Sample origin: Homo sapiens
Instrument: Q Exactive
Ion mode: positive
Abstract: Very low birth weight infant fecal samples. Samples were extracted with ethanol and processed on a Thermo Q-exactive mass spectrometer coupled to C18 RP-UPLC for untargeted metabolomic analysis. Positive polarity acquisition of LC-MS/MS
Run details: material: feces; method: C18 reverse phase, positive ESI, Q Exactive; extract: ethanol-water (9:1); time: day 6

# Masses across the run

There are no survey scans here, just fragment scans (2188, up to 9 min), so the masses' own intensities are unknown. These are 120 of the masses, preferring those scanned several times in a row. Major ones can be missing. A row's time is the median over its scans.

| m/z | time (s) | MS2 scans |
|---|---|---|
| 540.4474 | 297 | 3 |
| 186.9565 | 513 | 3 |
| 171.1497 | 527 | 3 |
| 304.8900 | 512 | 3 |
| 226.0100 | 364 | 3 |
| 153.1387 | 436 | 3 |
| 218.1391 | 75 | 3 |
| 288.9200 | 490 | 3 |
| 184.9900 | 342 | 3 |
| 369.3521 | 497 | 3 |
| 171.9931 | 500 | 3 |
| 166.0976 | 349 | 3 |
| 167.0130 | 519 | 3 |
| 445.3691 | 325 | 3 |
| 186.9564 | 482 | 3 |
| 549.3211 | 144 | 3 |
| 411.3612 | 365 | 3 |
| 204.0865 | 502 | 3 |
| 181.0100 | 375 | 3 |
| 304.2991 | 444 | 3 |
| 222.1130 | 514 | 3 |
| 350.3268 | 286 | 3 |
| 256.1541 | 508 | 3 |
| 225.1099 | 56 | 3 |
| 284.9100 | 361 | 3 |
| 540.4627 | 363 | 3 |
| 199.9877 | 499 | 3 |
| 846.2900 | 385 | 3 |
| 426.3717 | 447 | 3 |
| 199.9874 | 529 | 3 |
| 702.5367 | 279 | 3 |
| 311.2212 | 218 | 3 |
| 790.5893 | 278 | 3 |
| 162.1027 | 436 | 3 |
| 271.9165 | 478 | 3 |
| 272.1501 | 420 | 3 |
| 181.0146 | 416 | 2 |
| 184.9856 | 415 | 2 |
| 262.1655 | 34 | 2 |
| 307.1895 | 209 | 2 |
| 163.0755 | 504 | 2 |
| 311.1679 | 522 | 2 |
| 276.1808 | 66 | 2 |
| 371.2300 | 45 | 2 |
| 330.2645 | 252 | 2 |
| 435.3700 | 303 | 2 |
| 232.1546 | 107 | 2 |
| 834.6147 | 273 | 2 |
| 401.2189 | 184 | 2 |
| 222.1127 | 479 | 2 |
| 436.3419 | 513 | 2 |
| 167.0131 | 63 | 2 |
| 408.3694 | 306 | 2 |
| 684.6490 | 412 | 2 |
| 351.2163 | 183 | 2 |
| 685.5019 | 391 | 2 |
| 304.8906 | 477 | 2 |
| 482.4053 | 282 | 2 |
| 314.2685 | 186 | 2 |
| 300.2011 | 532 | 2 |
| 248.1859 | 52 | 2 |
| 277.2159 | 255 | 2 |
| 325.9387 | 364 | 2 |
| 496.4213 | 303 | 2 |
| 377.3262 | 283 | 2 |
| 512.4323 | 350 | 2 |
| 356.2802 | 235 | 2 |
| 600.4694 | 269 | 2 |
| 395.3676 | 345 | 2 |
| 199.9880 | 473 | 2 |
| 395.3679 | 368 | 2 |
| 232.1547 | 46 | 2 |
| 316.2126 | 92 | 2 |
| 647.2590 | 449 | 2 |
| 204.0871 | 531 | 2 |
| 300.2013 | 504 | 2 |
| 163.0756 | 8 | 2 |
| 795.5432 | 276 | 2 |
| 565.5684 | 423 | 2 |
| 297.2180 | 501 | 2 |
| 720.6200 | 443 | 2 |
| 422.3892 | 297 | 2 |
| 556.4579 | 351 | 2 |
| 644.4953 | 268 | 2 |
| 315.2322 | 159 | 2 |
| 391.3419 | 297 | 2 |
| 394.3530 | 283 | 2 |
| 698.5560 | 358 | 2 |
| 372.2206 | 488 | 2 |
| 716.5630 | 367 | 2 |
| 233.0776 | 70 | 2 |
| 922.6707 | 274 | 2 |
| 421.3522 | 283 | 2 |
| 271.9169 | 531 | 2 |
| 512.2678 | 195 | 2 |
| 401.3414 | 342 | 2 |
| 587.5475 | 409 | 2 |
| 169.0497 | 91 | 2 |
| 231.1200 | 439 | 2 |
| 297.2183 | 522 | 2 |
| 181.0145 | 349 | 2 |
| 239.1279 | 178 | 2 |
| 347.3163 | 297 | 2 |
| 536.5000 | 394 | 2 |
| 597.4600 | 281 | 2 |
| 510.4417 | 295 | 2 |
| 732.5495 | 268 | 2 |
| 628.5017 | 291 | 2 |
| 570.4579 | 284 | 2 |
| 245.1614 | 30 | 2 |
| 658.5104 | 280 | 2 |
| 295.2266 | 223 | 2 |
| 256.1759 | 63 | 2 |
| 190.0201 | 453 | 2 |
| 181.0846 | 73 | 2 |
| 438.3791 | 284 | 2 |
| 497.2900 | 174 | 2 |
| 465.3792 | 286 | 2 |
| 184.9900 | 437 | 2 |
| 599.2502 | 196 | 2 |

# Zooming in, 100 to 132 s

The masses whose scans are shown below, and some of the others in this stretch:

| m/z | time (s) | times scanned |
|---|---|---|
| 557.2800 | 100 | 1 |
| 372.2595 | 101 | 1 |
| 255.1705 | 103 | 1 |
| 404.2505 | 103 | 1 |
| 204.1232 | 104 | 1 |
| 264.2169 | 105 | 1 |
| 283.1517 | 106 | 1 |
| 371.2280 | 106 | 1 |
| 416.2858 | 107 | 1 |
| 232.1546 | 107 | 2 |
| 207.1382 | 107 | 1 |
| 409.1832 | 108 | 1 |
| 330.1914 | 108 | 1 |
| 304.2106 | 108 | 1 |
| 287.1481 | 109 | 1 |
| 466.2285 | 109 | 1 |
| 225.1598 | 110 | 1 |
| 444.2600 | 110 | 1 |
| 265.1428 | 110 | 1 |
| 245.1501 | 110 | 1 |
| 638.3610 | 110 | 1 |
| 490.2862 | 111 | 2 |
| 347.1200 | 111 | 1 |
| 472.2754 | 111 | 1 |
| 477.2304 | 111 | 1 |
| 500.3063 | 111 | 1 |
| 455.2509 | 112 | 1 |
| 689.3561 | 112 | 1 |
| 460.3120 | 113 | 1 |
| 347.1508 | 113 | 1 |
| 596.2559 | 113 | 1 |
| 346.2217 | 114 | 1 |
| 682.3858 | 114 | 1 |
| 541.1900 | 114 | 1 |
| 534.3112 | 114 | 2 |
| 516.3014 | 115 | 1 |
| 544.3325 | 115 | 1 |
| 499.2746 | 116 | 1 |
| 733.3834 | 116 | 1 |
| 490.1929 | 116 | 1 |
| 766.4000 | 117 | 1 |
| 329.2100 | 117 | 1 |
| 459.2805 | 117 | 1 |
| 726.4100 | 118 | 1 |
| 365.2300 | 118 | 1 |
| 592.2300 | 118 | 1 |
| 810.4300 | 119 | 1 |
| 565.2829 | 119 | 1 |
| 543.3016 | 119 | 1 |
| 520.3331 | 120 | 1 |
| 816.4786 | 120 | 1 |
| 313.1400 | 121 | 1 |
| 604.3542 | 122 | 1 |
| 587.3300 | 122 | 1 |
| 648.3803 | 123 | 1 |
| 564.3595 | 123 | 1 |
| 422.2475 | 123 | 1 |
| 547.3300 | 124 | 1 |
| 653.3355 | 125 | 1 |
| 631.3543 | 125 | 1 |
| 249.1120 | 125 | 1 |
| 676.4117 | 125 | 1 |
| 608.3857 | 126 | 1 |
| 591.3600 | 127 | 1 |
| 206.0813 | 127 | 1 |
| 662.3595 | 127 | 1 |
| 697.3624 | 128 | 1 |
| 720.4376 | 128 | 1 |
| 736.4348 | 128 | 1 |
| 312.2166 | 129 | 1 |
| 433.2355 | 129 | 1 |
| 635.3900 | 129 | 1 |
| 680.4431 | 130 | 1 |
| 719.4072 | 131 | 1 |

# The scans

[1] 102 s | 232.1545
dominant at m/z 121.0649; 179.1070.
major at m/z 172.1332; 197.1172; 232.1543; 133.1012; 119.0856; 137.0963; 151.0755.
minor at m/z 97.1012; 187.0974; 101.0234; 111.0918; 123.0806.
The ion is C11H22NO4+. (p = 0.99).
Peak assignments:
- m/z 232.1543 precursor
- m/z 197.1172 C11H17O3+
- m/z 187.0974 C9H15O4+
- m/z 179.1070 C11H15O2+
- m/z 172.1332 C9H18NO2+
- m/z 151.0755 C9H11O2+
- m/z 137.0963 C9H13O+
- m/z 133.1012 C10H13+
- m/z 123.0806 C8H11O+
- m/z 121.0649 C8H9O+
- m/z 119.0856 C9H11+
- m/z 101.0234 C4H5O3+
- m/z 97.1012 C7H13+

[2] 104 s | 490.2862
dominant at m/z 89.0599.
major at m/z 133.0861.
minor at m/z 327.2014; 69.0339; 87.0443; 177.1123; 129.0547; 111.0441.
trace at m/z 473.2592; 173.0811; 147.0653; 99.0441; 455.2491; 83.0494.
C20H44NO12+; most likely C20H40O12 as [M+NH4]+. No structure assigned. (p = 0.98). Likely class: Organooxygen compounds.
Peak assignments:
- m/z 473.2592 C20H41O12+
- m/z 455.2491 C20H39O11+
- m/z 327.2014 C14H31O8+
- m/z 177.1123 C8H17O4+
- m/z 173.0811 C8H13O4+
- m/z 147.0653 C6H11O4+
- m/z 133.0861 C6H13O3+
- m/z 129.0547 C6H9O3+
- m/z 111.0441 C6H7O2+
- m/z 99.0441 C5H7O2+
- m/z 89.0599 C4H9O2+
- m/z 87.0443 C4H7O2+
- m/z 83.0494 C5H7O+
- m/z 69.0339 C4H5O+

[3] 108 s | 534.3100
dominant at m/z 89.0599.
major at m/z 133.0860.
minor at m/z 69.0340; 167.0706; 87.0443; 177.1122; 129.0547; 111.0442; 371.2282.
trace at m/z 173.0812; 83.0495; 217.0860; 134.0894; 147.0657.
Ion formula probably C22H48NO13+. (p = 0.51).
Peak assignments:
- m/z 371.2282 C16H35O9+
- m/z 217.0860 C13H13O3+
- m/z 177.1122 C8H17O4+
- m/z 173.0812 C8H13O4+
- m/z 167.0706 C9H11O3+
- m/z 147.0657 C6H11O4+
- m/z 133.0860 C6H13O3+
- m/z 129.0547 C6H9O3+
- m/z 111.0442 C6H7O2+
- m/z 89.0599 C4H9O2+
- m/z 87.0443 C4H7O2+
- m/z 83.0495 C5H7O+
- m/z 69.0340 C4H5O+

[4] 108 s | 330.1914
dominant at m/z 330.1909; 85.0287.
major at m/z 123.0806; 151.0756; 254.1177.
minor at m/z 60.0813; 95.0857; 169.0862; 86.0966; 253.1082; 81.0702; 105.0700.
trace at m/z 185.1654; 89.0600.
[M+H]+ of CAR 9:2;O2, C16H27NO6 (rule-based lipid annotation).
Peak assignments:
- m/z 330.1909 precursor
- m/z 253.1082 C13H17O5+
- m/z 169.0862 C9H13O3+
- m/z 151.0756 C9H11O2+
- m/z 123.0806 C8H11O+
- m/z 105.0700 C8H9+
- m/z 95.0857 C7H11+
- m/z 89.0600 C4H9O2+
- m/z 86.0966 C5H12N+
- m/z 85.0287 C4H5O2+
- m/z 81.0702 C6H9+
- m/z 60.0813 C3H10N+

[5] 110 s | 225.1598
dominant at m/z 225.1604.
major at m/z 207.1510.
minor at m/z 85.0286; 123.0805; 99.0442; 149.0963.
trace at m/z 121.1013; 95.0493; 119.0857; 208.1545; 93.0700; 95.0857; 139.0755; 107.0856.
C12H21N2O2+; most likely C12H20N2O2 as [M+H]+. No structure assigned. (p = 0.97).
Peak assignments:
- m/z 225.1604 precursor
- m/z 149.0963 C10H13O+
- m/z 139.0755 C8H11O2+
- m/z 123.0805 C8H11O+
- m/z 121.1013 C9H13+
- m/z 119.0857 C9H11+
- m/z 107.0856 C8H11+
- m/z 99.0442 C5H7O2+
- m/z 95.0857 C7H11+
- m/z 95.0493 C6H7O+
- m/z 93.0700 C7H9+
- m/z 85.0286 C4H5O2+

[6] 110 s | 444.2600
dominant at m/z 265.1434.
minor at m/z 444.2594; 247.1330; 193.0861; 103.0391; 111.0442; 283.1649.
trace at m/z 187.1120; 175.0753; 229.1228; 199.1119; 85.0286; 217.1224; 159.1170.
C22H38NO8+; most likely C22H34O8 as [M+NH4]+. No structure assigned. (p = 0.91).
Peak assignments:
- m/z 444.2594 precursor
- m/z 265.1434 C15H21O4+
- m/z 229.1228 C15H17O2+
- m/z 217.1224 C14H17O2+
- m/z 199.1119 C14H15O+
- m/z 193.0861 C11H13O3+
- m/z 187.1120 C13H15O+
- m/z 175.0753 C11H11O2+
- m/z 159.1170 C12H15+
- m/z 111.0442 C6H7O2+
- m/z 103.0391 C4H7O3+
- m/z 85.0286 C4H5O2+

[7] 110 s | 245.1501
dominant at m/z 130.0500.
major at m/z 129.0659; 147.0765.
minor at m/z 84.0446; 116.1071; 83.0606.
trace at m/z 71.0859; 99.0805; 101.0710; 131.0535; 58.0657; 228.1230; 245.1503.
Level 2: C11H20N2O4 | [M+H]+ | CCCCCC(=O)NC(CCC(N)=O)C(=O)O.
Peak assignments:
- m/z 245.1503 precursor
- m/z 228.1230 C11H18NO4+
- m/z 147.0765 C5H11N2O3+
- m/z 130.0500 C5H8NO3+
- m/z 129.0659 C5H9N2O2+
- m/z 116.1071 C6H14NO+
- m/z 101.0710 C4H9N2O+
- m/z 99.0805 C6H11O+
- m/z 84.0446 C4H6NO+
- m/z 83.0606 C4H7N2+
- m/z 71.0859 C5H11+

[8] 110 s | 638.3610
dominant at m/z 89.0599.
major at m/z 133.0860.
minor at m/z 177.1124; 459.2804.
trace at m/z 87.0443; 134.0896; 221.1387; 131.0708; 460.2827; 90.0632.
C26H56NO16+; most likely C26H52O16 as [M+NH4]+. No structure assigned. (p = 0.97).
Peak assignments:
- m/z 459.2804 C20H43O11+
- m/z 177.1124 C8H17O4+
- m/z 133.0860 C6H13O3+
- m/z 89.0599 C4H9O2+
- m/z 87.0443 C4H7O2+
Chance of each structure for C26H52O16 [M+NH4]+:
- OCCOCCOCCOCCOCCOCCOCCOCCOCCOCCOC1OC(CO)C(O)C(O)C1O (in silico) (0.18)
- OCCOCCOCCOCCOCCOCCOCCOCCOCCOCCOCC1OC(O)C(O)C(O)C1O (0.04)
- not listed (0.78)

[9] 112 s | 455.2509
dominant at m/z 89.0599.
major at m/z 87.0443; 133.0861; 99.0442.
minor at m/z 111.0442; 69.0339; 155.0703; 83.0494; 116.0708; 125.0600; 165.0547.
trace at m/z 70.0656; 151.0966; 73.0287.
Comes out with scan 2, and together they fit one molecule, C20H40O12, as [M+NH4]+ there and [M+H-H2O]+ here. That would make the ion C20H39O11+.
Peak assignments:
- m/z 165.0547 C9H9O3+
- m/z 155.0703 C8H11O3+
- m/z 151.0966 C6H15O4+
- m/z 133.0861 C6H13O3+
- m/z 125.0600 C7H9O2+
- m/z 111.0442 C6H7O2+
- m/z 99.0442 C5H7O2+
- m/z 89.0599 C4H9O2+
- m/z 87.0443 C4H7O2+
- m/z 83.0494 C5H7O+
- m/z 73.0287 C3H5O2+
- m/z 69.0339 C4H5O+

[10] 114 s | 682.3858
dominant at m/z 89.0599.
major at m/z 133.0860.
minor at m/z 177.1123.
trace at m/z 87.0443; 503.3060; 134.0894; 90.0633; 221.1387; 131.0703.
C28H60NO17+; most likely C28H56O17 as [M+NH4]+. No structure assigned. (p = 0.94).
Peak assignments:
- m/z 503.3060 C22H47O12+
- m/z 177.1123 C8H17O4+
- m/z 133.0860 C6H13O3+
- m/z 89.0599 C4H9O2+
- m/z 87.0443 C4H7O2+
Chance of each structure for C28H56O17 [M+NH4]+:
- OCCOCCOCCOCCOCCOCCOCCOCCOCCOCCOCCOC1OC(CO)C(O)C(O)C1O (in silico) (0.16)
- not listed (0.84)

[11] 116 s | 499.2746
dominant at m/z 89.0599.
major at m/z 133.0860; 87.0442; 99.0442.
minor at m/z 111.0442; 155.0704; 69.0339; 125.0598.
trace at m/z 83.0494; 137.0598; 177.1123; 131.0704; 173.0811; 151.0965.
C22H43O12+; most likely C22H42O12 as [M+H]+. No structure assigned. (p = 0.93).
Peak assignments:
- m/z 177.1123 C8H17O4+
- m/z 173.0811 C8H13O4+
- m/z 155.0704 C8H11O3+
- m/z 151.0965 C6H15O4+
- m/z 137.0598 C8H9O2+
- m/z 133.0860 C6H13O3+
- m/z 131.0704 C6H11O3+
- m/z 125.0598 C7H9O2+
- m/z 111.0442 C6H7O2+
- m/z 99.0442 C5H7O2+
- m/z 89.0599 C4H9O2+
- m/z 87.0442 C4H7O2+
- m/z 83.0494 C5H7O+
- m/z 69.0339 C4H5O+
Chance of each structure for C22H42O12 [M+H]+:
- OCCOCCOCCOCCOC1COC2C(OCCOCCOCCOCCO)COC12 (0.43)
- O=C(CCCCC(=O)OCCOCCOCCOCCO)OCCOCCOCCOCCO (0.11)
- not listed (0.46)

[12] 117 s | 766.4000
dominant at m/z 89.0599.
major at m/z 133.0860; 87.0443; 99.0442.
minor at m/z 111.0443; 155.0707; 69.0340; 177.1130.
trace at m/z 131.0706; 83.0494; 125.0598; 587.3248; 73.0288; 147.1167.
Fragments with one fitting formula: 147.1167 C11H15+, 89.0599 C4H9O2+, 87.0443 C4H7O2+, 73.0288 C3H5O2+, 69.0340 C4H5O+. Commonly read as 89.0599 (polyethylene glycol unit), though other structures fit.

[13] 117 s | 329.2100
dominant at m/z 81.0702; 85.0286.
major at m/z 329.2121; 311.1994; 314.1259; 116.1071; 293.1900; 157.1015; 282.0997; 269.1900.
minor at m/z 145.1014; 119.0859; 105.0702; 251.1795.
Ion formula probably C21H29O3+. (p = 0.80).
Peak assignments:
- m/z 329.2121 precursor
- m/z 311.1994 C21H27O2+
- m/z 293.1900 C21H25O+
- m/z 269.1900 C19H25O+
- m/z 251.1795 C19H23+
- m/z 157.1015 C12H13+
- m/z 145.1014 C11H13+
- m/z 119.0859 C9H11+
- m/z 105.0702 C8H9+
- m/z 85.0286 C4H5O2+
- m/z 81.0702 C6H9+

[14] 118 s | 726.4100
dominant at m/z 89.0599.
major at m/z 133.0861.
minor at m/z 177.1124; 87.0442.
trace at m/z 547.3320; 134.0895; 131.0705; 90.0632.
C30H64NO18+; most likely C30H60O18 as [M+NH4]+. No structure assigned. (p = 0.91).
Peak assignments:
- m/z 547.3320 C24H51O13+
- m/z 177.1124 C8H17O4+
- m/z 133.0861 C6H13O3+
- m/z 89.0599 C4H9O2+
- m/z 87.0442 C4H7O2+
Chance of each structure for C30H60O18 [M+NH4]+:
- OCCOCCOCCOCCOCCOCCOCCOCCOCCOCCOCCOCCOC1OC(CO)C(O)C(O)C1O (in silico) (0.18)
- not listed (0.82)

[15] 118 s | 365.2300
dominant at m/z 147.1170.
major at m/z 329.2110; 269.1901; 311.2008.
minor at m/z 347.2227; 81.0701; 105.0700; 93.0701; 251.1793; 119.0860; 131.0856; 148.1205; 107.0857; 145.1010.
C21H33O5+; most likely C21H32O5 as [M+H]+. No structure assigned. (p = 0.80).
Peak assignments:
- m/z 347.2227 C21H31O4+
- m/z 329.2110 C21H29O3+
- m/z 311.2008 C21H27O2+
- m/z 269.1901 C19H25O+
- m/z 251.1793 C19H23+
- m/z 147.1170 C11H15+
- m/z 145.1010 C11H13+
- m/z 131.0856 C10H11+
- m/z 119.0860 C9H11+
- m/z 107.0857 C8H11+
- m/z 105.0700 C8H9+
- m/z 93.0701 C7H9+
- m/z 81.0701 C6H9+
Chance of each structure for C21H32O5 [M+H]+:
- CC12CCC(O)CC1=CC=C1C2C(O)CC2(C)C1CCC2(O)C(O)CO (0.20)
- CC12C(=CC(=O)CC1O)CCC1C2CCC2(C)C1CCC2(O)C(O)CO (0.03)
- not listed (0.77)

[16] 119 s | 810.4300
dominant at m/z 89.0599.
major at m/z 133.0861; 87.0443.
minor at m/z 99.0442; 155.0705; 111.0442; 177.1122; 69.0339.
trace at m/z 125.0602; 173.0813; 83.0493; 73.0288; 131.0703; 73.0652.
Fragments with one fitting formula: 89.0599 C4H9O2+, 87.0443 C4H7O2+, 73.0288 C3H5O2+. Commonly read as 89.0599 (polyethylene glycol unit), though other structures fit.

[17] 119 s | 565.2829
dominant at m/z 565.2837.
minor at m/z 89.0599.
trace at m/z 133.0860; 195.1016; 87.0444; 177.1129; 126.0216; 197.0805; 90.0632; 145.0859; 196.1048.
C24H46NaO13+; most likely C24H46O13 as [M+Na]+. No structure assigned. This ion alone may not settle the call. (p = 0.91).
Peak assignments:
- m/z 565.2837 precursor
- m/z 197.0805 C10H13O4+
- m/z 195.1016 C11H15O3+
- m/z 177.1129 C8H17O4+
- m/z 145.0859 C7H13O3+
- m/z 133.0860 C6H13O3+
- m/z 89.0599 C4H9O2+
- m/z 87.0444 C4H7O2+

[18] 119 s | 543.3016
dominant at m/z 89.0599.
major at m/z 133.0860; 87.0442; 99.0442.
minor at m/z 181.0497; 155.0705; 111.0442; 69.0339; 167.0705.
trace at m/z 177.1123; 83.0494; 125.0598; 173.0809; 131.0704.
Elutes with scan 17, and together they fit one molecule, C24H46O13, as [M+Na]+ there and [M+H]+ here. The ion is then C24H47O13+.
Peak assignments:
- m/z 181.0497 C9H9O4+
- m/z 177.1123 C8H17O4+
- m/z 173.0809 C8H13O4+
- m/z 167.0705 C9H11O3+
- m/z 155.0705 C8H11O3+
- m/z 133.0860 C6H13O3+
- m/z 131.0704 C6H11O3+
- m/z 125.0598 C7H9O2+
- m/z 111.0442 C6H7O2+
- m/z 99.0442 C5H7O2+
- m/z 89.0599 C4H9O2+
- m/z 87.0442 C4H7O2+
- m/z 83.0494 C5H7O+
- m/z 69.0339 C4H5O+

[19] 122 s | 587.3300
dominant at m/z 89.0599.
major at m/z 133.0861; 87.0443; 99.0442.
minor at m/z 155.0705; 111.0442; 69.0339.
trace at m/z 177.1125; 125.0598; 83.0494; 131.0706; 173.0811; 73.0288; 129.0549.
The ion is C26H51O14+. (p = 0.97).
Peak assignments:
- m/z 177.1125 C8H17O4+
- m/z 173.0811 C8H13O4+
- m/z 155.0705 C8H11O3+
- m/z 133.0861 C6H13O3+
- m/z 131.0706 C6H11O3+
- m/z 129.0549 C6H9O3+
- m/z 125.0598 C7H9O2+
- m/z 111.0442 C6H7O2+
- m/z 99.0442 C5H7O2+
- m/z 89.0599 C4H9O2+
- m/z 87.0443 C4H7O2+
- m/z 83.0494 C5H7O+
- m/z 73.0288 C3H5O2+
- m/z 69.0339 C4H5O+

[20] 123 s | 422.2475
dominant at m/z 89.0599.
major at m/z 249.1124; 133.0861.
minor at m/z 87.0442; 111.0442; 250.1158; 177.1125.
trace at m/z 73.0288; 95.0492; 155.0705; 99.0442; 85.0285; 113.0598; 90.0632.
Fragments with one fitting formula: 89.0599 C4H9O2+, 87.0442 C4H7O2+, 73.0288 C3H5O2+. Commonly read as 89.0599 (polyethylene glycol unit), though other structures fit.

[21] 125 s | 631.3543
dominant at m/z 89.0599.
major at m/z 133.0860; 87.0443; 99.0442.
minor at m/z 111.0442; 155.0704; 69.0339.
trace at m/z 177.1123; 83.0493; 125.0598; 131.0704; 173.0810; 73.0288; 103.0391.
The ion is C28H55O15+. (p = 0.93).
Peak assignments:
- m/z 177.1123 C8H17O4+
- m/z 173.0810 C8H13O4+
- m/z 155.0704 C8H11O3+
- m/z 133.0860 C6H13O3+
- m/z 131.0704 C6H11O3+
- m/z 125.0598 C7H9O2+
- m/z 111.0442 C6H7O2+
- m/z 103.0391 C4H7O3+
- m/z 99.0442 C5H7O2+
- m/z 89.0599 C4H9O2+
- m/z 87.0443 C4H7O2+
- m/z 83.0493 C5H7O+
- m/z 73.0288 C3H5O2+
- m/z 69.0339 C4H5O+

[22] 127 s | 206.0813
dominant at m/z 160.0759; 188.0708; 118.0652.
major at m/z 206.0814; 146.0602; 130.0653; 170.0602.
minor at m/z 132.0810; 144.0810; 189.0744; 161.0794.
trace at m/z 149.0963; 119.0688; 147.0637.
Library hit: Indolelactic acid; C11H11NO3; [M+H]+; O=C(O)C(O)Cc1c[nH]c2ccccc12.
Peak assignments:
- m/z 206.0814 precursor
- m/z 188.0708 C11H10NO2+
- m/z 170.0602 C11H8NO+
- m/z 160.0759 C10H10NO+
- m/z 146.0602 C9H8NO+
- m/z 144.0810 C10H10N+
- m/z 132.0810 C9H10N+
- m/z 130.0653 C9H8N+ indolylmethyl (quinolinium)
- m/z 118.0652 C8H8N+

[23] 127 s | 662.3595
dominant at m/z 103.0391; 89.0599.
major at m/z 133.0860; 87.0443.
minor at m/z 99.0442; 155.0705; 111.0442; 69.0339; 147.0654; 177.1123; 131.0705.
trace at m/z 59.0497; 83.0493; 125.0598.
C28H56NO16+; most likely C28H52O16 as [M+NH4]+. No structure assigned. (p = 0.95).
Peak assignments:
- m/z 177.1123 C8H17O4+
- m/z 155.0705 C8H11O3+
- m/z 147.0654 C6H11O4+
- m/z 133.0860 C6H13O3+
- m/z 131.0705 C6H11O3+
- m/z 125.0598 C7H9O2+
- m/z 111.0442 C6H7O2+
- m/z 103.0391 C4H7O3+
- m/z 99.0442 C5H7O2+
- m/z 89.0599 C4H9O2+
- m/z 87.0443 C4H7O2+
- m/z 83.0493 C5H7O+
- m/z 69.0339 C4H5O+
- m/z 59.0497 C3H7O+

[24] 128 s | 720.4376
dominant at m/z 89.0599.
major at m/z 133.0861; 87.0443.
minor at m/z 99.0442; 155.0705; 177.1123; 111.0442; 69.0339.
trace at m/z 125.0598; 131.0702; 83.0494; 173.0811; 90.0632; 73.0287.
Fragments with one fitting formula: 89.0599 C4H9O2+, 87.0443 C4H7O2+. Commonly read as 89.0599 (polyethylene glycol unit), though other structures fit.

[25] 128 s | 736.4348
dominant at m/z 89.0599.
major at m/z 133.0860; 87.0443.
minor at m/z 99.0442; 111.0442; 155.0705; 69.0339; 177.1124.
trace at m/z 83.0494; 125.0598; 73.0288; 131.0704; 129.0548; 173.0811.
C32H66NO17+; most likely C32H62O17 as [M+NH4]+. No structure assigned. (p = 0.88).
Peak assignments:
- m/z 177.1124 C8H17O4+
- m/z 155.0705 C8H11O3+
- m/z 133.0860 C6H13O3+
- m/z 131.0704 C6H11O3+
- m/z 129.0548 C6H9O3+
- m/z 125.0598 C7H9O2+
- m/z 111.0442 C6H7O2+
- m/z 99.0442 C5H7O2+
- m/z 89.0599 C4H9O2+
- m/z 87.0443 C4H7O2+
- m/z 83.0494 C5H7O+
- m/z 73.0288 C3H5O2+
- m/z 69.0339 C4H5O+
Chance of each structure for C32H62O17 [M+NH4]+:
- OCCOCCOCCOCCOCCOCCOCCOC1COC2C(OCCOCCOCCOCCOCCOCCO)COC12 (in silico) (0.12)
- not listed (0.88)

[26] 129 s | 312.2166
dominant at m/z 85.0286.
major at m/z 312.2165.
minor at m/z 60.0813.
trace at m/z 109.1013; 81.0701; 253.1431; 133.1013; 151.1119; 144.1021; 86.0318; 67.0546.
CAR 10:2, C17H29NO4, [M+H]+; acylcarnitine by its class-specific fragments.
Peak assignments:
- m/z 312.2165 precursor
- m/z 253.1431 C14H21O4+
- m/z 133.1013 C10H13+
- m/z 109.1013 C8H13+
- m/z 85.0286 C4H5O2+
- m/z 81.0701 C6H9+
- m/z 60.0813 C3H10N+

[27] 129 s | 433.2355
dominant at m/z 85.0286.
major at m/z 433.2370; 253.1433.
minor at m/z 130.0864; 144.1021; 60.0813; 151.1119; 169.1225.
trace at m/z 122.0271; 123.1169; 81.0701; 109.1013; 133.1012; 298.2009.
C20H37N2O6S+; most likely C20H36N2O6S as [M+H]+. No structure assigned. (p = 0.93).
Peak assignments:
- m/z 433.2370 precursor
- m/z 298.2009 C16H28NO4+
- m/z 253.1433 C14H21O4+
- m/z 169.1225 C10H17O2+
- m/z 151.1119 C10H15O+
- m/z 144.1021 C7H14NO2+
- m/z 133.1012 C10H13+
- m/z 130.0864 C6H12NO2+
- m/z 123.1169 C9H15+
- m/z 122.0271 C3H8NO2S+
- m/z 109.1013 C8H13+
- m/z 85.0286 C4H5O2+
- m/z 81.0701 C6H9+
- m/z 60.0813 C3H10N+
Chance of each structure for C20H36N2O6S [M+H]+:
- CCCCCC=CC(CC(=O)OC(CC(=O)[O-])C[N+](C)(C)C)SCC(N)C(=O)O (in silico) (0.14)
- CCCCCC=CC(CC(=O)OC(CCC(=O)[O-])[N+](C)(C)C)SCC(N)C(=O)O (in silico) (0.03)
- not listed (0.83)

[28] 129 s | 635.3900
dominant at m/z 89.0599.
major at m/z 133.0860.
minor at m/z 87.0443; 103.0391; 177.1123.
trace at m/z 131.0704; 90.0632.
Likely HO-PEG14-OH, OCCOCCOCCOCCOCCOCCOCCOCCOCCOCCOCCOCCOCCOCCO (C28H58O15, [M+H]+). (p = 0.83).
Peak assignments:
- m/z 177.1123 C8H17O4+
- m/z 133.0860 C6H13O3+
- m/z 103.0391 C4H7O3+
- m/z 89.0599 C4H9O2+
- m/z 87.0443 C4H7O2+
Chance of each structure for C28H58O15 [M+H]+:
- HO-PEG14-OH, OCCOCCOCCOCCOCCOCCOCCOCCOCCOCCOCCOCCOCCOCCO (0.83)
- not listed (0.17)

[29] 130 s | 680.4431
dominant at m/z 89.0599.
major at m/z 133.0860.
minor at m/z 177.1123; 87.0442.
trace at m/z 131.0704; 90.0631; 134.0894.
C30H66NO15+; most likely C30H62O15 as [M+NH4]+. No structure assigned. (p = 0.87). Likely class: Organooxygen compounds.
Peak assignments:
- m/z 177.1123 C8H17O4+
- m/z 133.0860 C6H13O3+
- m/z 131.0704 C6H11O3+
- m/z 89.0599 C4H9O2+
- m/z 87.0442 C4H7O2+
Chance of each structure for C30H62O15 [M+NH4]+:
- CCOCCOCCOCCOCCOCCOCCOCCOCCOCCOCCOCCOCCOCCOCCO (0.43)
- OCCOCCOCCOCCOCCOCCOCCCCOCCOCCOCCOCCOCCOCCOCCO (0.17)
- not listed (0.40)

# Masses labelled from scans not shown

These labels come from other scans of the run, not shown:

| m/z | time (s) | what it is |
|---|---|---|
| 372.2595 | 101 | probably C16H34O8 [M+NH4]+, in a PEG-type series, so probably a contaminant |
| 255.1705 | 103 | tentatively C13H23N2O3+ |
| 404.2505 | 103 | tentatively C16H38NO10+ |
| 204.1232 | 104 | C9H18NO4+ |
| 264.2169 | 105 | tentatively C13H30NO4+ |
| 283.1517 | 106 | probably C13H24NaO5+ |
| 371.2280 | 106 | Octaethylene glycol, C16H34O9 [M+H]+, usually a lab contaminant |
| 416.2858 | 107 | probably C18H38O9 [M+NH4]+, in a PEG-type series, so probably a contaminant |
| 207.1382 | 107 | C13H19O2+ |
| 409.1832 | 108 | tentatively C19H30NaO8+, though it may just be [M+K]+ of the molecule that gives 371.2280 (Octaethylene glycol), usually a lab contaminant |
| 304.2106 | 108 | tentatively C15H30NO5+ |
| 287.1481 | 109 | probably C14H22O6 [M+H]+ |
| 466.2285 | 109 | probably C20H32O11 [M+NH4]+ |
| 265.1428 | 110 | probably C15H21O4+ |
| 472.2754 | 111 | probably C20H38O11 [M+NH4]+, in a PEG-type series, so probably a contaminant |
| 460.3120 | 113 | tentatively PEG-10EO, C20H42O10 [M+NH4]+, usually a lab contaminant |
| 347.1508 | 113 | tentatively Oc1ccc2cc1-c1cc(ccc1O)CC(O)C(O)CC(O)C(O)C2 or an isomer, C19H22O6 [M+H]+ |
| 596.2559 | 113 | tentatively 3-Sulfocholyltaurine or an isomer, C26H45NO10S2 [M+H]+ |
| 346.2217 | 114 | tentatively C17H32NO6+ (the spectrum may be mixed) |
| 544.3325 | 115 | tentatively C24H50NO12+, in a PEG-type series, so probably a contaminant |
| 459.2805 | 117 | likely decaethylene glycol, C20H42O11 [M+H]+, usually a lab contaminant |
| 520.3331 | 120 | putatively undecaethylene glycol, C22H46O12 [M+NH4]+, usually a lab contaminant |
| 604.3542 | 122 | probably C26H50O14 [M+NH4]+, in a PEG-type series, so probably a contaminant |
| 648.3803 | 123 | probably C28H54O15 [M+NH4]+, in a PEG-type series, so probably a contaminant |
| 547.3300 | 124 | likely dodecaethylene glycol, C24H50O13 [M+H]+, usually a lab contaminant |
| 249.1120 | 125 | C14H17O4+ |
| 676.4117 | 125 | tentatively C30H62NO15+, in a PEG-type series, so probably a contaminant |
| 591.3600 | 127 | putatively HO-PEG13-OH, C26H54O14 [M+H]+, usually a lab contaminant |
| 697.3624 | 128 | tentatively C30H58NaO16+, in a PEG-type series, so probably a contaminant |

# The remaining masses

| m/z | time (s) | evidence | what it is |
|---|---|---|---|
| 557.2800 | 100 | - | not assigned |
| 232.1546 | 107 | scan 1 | C11H22NO4+ |
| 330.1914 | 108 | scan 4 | CAR 9:2;O2, C16H27NO6 [M+H]+ |
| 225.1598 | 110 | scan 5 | probably C12H20N2O2 [M+H]+ |
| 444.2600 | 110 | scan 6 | probably C22H34O8 [M+NH4]+ |
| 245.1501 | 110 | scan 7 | putatively CCCCCC(=O)NC(CCC(N)=O)C(=O)O, C11H20N2O4 [M+H]+ |
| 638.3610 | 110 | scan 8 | probably C26H52O16 [M+NH4]+ |
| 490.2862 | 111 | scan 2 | probably C20H40O12 [M+NH4]+ |
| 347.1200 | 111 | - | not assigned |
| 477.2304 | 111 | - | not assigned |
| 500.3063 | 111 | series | likely an ethoxylated polymer, in a series 44.026 Da apart in neutral mass |
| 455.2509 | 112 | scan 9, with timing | probably [M+H-H2O]+ of the molecule that gives 490.2862 (C20H40O12) |
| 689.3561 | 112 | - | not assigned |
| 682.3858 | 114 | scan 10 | probably C28H56O17 [M+NH4]+ |
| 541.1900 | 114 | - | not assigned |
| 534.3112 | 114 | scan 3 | tentatively C22H48NO13+ |
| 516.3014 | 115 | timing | probably [M+NH4]+ of the molecule that gives 499.2746 (C22H42O12), in a PEG-type series, so probably a contaminant |
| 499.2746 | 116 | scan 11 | probably C22H42O12 [M+H]+, in a PEG-type series, so probably a contaminant |
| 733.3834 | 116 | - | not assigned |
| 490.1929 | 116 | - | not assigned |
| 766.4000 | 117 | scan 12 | not assigned |
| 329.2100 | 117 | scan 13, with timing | probably [M+H-2H2O]+ of the molecule that gives 365.2300 (C21H32O5) |
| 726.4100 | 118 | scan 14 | probably C30H60O18 [M+NH4]+ |
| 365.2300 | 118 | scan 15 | probably C21H32O5 [M+H]+ |
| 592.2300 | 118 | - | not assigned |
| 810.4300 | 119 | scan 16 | not assigned |
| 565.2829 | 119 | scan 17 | probably C24H46O13 [M+Na]+, in a PEG-type series, so probably a contaminant |
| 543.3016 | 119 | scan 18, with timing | probably [M+H]+ of the molecule that gives 565.2829 (C24H46O13), in a PEG-type series, so probably a contaminant |
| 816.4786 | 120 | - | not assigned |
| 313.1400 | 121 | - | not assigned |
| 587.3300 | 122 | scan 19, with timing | probably [M+H]+ of the molecule that gives 604.3542 (C26H50O14), in a PEG-type series, so probably a contaminant |
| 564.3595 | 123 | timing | probably [M+NH4]+ of the molecule that gives 547.3300 (likely dodecaethylene glycol), usually a lab contaminant |
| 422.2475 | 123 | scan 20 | not assigned |
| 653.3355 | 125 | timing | probably [M+Na]+ of the molecule that gives 648.3803 (C28H54O15), in a PEG-type series, so probably a contaminant |
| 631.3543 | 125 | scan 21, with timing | probably [M+H]+ of the molecule that gives 648.3803 (C28H54O15), in a PEG-type series, so probably a contaminant |
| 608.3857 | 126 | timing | probably [M+NH4]+ of the molecule that gives 591.3600 (putatively HO-PEG13-OH), usually a lab contaminant |
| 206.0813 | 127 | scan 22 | putatively Indolelactic acid, C11H11NO3 [M+H]+ |
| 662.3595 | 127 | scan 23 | probably C28H52O16 [M+NH4]+ |
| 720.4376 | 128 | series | likely an ethoxylated polymer, in a series 44.026 Da apart in neutral mass |
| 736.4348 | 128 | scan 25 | probably C32H62O17 [M+NH4]+, in a PEG-type series, so probably a contaminant |
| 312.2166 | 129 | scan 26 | CAR 10:2, C17H29NO4 [M+H]+ |
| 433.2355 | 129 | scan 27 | probably C20H36N2O6S [M+H]+ |
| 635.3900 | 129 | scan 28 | likely HO-PEG14-OH, C28H58O15 [M+H]+, usually a lab contaminant |
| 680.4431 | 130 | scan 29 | probably C30H62O15 [M+NH4]+, in a PEG-type series, so probably a contaminant |
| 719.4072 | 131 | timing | probably [M+H]+ of the molecule that gives 736.4348 (C32H62O17), in a PEG-type series, so probably a contaminant |

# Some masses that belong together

- At 111 s, 2 masses probably come from one molecule, C20H40O12: 490.2862 [M+NH4]+ and 455.2509 [M+H-H2O]+.
- At 116 s, 2 masses probably come from one molecule, C22H42O12, in a PEG-type series, so probably a contaminant: 499.2746 [M+H]+ and 516.3014 [M+NH4]+.
- At 118 s, 2 masses probably come from one molecule, C21H32O5: 365.2300 [M+H]+ and 329.2100 [M+H-2H2O]+.
- At 119 s, 2 masses probably come from one molecule, C24H46O13, in a PEG-type series, so probably a contaminant: 565.2829 [M+Na]+ and 543.3016 [M+H]+.
- At 122 s, 2 masses probably come from one molecule, C26H50O14, in a PEG-type series, so probably a contaminant: 604.3542 [M+NH4]+ and 587.3300 [M+H]+.
- At 123 s, 3 masses probably come from one molecule, C28H54O15, in a PEG-type series, so probably a contaminant: 648.3803 [M+NH4]+, 631.3543 [M+H]+ and 653.3355 [M+Na]+.
- At 124 s, 2 masses probably come from one molecule, likely dodecaethylene glycol (C24H50O13), usually a lab contaminant: 547.3300 [M+H]+ and 564.3595 [M+NH4]+.
- At 127 s, 2 masses probably come from one molecule, putatively HO-PEG13-OH (C26H54O14), usually a lab contaminant: 591.3600 [M+H]+ and 608.3857 [M+NH4]+.
- At 128 s, 2 masses probably come from one molecule, C32H62O17, in a PEG-type series, so probably a contaminant: 736.4348 [M+NH4]+ and 719.4072 [M+H]+.